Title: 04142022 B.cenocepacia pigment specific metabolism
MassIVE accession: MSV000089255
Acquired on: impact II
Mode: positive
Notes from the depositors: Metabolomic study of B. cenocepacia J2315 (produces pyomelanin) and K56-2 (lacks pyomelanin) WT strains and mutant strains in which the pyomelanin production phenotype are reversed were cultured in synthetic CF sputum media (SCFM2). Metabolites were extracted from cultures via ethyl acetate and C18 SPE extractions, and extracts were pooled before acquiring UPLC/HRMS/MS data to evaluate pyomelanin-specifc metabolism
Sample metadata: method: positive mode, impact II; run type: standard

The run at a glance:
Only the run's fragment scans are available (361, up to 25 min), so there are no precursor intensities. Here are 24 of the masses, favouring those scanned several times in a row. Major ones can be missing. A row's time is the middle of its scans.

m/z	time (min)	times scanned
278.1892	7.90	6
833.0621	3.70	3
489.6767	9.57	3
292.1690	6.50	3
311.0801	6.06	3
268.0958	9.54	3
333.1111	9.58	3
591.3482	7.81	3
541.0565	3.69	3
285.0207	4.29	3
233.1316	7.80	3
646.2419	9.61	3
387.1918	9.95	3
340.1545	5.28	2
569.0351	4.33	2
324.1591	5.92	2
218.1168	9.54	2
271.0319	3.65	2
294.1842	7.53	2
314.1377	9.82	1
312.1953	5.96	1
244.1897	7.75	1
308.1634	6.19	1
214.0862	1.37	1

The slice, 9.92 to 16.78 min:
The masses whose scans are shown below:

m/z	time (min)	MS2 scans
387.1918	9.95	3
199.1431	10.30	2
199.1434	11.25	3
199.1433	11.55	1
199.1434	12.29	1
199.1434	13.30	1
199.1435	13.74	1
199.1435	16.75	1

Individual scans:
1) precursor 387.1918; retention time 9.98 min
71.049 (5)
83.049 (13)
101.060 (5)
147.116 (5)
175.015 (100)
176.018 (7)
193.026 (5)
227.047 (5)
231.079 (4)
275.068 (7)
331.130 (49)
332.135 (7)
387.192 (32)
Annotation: Tentative composition C21H27N2O5+.

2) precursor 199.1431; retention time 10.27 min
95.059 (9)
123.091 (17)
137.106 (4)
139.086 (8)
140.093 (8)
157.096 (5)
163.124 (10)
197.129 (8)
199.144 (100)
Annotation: Likely formula C10H18N2O2 ([M+H]+, ion C10H19N2O2+).
Peaks: m/z 199.144 C10H19N2O2+ (precursor); m/z 163.124 C10H15N2+; m/z 157.096 C7H13N2O2+; m/z 139.086 C7H11N2O+; m/z 137.106 C8H13N2+; m/z 123.091 C7H11N2+; m/z 95.059 C5H7N2+
Chance of each structure for C10H18N2O2 [M+H]+: Cc1c(C(C)C)n(O)c(C(C)C)[n+]1[O-] (0.07); CC1CC(=NO)C(C(C)C)CC1=NO (0.04); not listed (0.89)

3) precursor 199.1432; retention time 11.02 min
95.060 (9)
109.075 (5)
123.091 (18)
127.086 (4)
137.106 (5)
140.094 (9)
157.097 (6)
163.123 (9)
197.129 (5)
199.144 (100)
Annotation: Likely formula C10H18N2O2 ([M+H]+, ion C10H19N2O2+).
Peaks: m/z 199.144 C10H19N2O2+ (precursor); m/z 163.123 C10H15N2+; m/z 157.097 C7H13N2O2+; m/z 127.086 C6H11N2O+; m/z 123.091 C7H11N2+; m/z 109.075 C6H9N2+; m/z 95.060 C5H7N2+
Chance of each structure for C10H18N2O2 [M+H]+: Cc1c(C(C)C)n(O)c(C(C)C)[n+]1[O-] (0.07); CC1CC(=NO)C(C(C)C)CC1=NO (0.04); not listed (0.89)

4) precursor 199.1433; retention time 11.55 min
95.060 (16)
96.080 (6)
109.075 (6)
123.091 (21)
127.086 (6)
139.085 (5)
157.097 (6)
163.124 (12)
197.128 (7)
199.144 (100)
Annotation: Likely formula C10H18N2O2 ([M+H]+, ion C10H19N2O2+).
Peaks: m/z 199.144 C10H19N2O2+ (precursor); m/z 163.124 C10H15N2+; m/z 157.097 C7H13N2O2+; m/z 139.085 C7H11N2O+; m/z 127.086 C6H11N2O+; m/z 123.091 C7H11N2+; m/z 109.075 C6H9N2+; m/z 96.080 C6H10N+; m/z 95.060 C5H7N2+
Chance of each structure for C10H18N2O2 [M+H]+: Cc1c(C(C)C)n(O)c(C(C)C)[n+]1[O-] (0.06); CC1CC(=NO)C(C(C)C)CC1=NO (0.04); not listed (0.90)

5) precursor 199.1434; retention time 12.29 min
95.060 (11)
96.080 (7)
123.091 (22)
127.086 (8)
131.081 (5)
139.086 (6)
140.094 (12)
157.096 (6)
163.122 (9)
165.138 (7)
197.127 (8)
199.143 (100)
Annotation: Likely formula C10H18N2O2 ([M+H]+, ion C10H19N2O2+).
Peaks: m/z 199.143 C10H19N2O2+ (precursor); m/z 163.122 C10H15N2+; m/z 157.096 C7H13N2O2+; m/z 139.086 C7H11N2O+; m/z 131.081 C5H11N2O2+; m/z 127.086 C6H11N2O+; m/z 123.091 C7H11N2+; m/z 96.080 C6H10N+; m/z 95.060 C5H7N2+
Chance of each structure for C10H18N2O2 [M+H]+: Cc1c(C(C)C)n(O)c(C(C)C)[n+]1[O-] (0.07); CC1CC(=NO)C(C(C)C)CC1=NO (0.04); not listed (0.89)

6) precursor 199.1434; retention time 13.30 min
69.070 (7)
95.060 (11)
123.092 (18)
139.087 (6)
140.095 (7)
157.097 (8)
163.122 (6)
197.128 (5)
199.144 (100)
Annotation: Likely formula C10H18N2O2 ([M+H]+, ion C10H19N2O2+).
Peaks: m/z 199.144 C10H19N2O2+ (precursor); m/z 163.122 C10H15N2+; m/z 157.097 C7H13N2O2+; m/z 139.087 C7H11N2O+; m/z 123.092 C7H11N2+; m/z 95.060 C5H7N2+; m/z 69.070 C5H9+
Chance of each structure for C10H18N2O2 [M+H]+: Cc1c(C(C)C)n(O)c(C(C)C)[n+]1[O-] (0.07); CC1CC(=NO)C(C(C)C)CC1=NO (0.04); not listed (0.89)

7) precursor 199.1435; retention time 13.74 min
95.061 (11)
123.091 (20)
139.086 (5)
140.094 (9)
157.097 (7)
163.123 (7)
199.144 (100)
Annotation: Likely formula C10H18N2O2 ([M+H]+, ion C10H19N2O2+).
Peaks: m/z 199.144 C10H19N2O2+ (precursor); m/z 163.123 C10H15N2+; m/z 157.097 C7H13N2O2+; m/z 139.086 C7H11N2O+; m/z 123.091 C7H11N2+; m/z 95.061 C5H7N2+

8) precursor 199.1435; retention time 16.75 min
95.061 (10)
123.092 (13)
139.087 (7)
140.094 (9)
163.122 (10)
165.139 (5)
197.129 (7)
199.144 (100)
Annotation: Tentative composition C10H19N2O2+.
Peaks: m/z 199.144 C10H19N2O2+ (precursor); m/z 163.122 C10H15N2+; m/z 139.087 C7H11N2O+; m/z 123.092 C7H11N2+; m/z 95.061 C5H7N2+

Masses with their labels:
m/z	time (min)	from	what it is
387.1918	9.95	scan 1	tentatively C21H27N2O5+
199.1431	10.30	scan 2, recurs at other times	probably C10H18N2O2 [M+H]+ (perhaps background, or a peak's tail)
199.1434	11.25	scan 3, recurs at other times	probably C10H18N2O2 [M+H]+ (perhaps background, or a peak's tail)
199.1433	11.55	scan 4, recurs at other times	probably C10H18N2O2 [M+H]+ (perhaps background, or a peak's tail)
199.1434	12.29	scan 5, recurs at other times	probably C10H18N2O2 [M+H]+ (perhaps background, or a peak's tail)
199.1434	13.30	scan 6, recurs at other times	probably C10H18N2O2 [M+H]+ (perhaps background, or a peak's tail)
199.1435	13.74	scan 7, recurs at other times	probably C10H18N2O2 [M+H]+ (perhaps background, or a peak's tail)
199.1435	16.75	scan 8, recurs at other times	tentatively C10H19N2O2+ (perhaps background, or a peak's tail)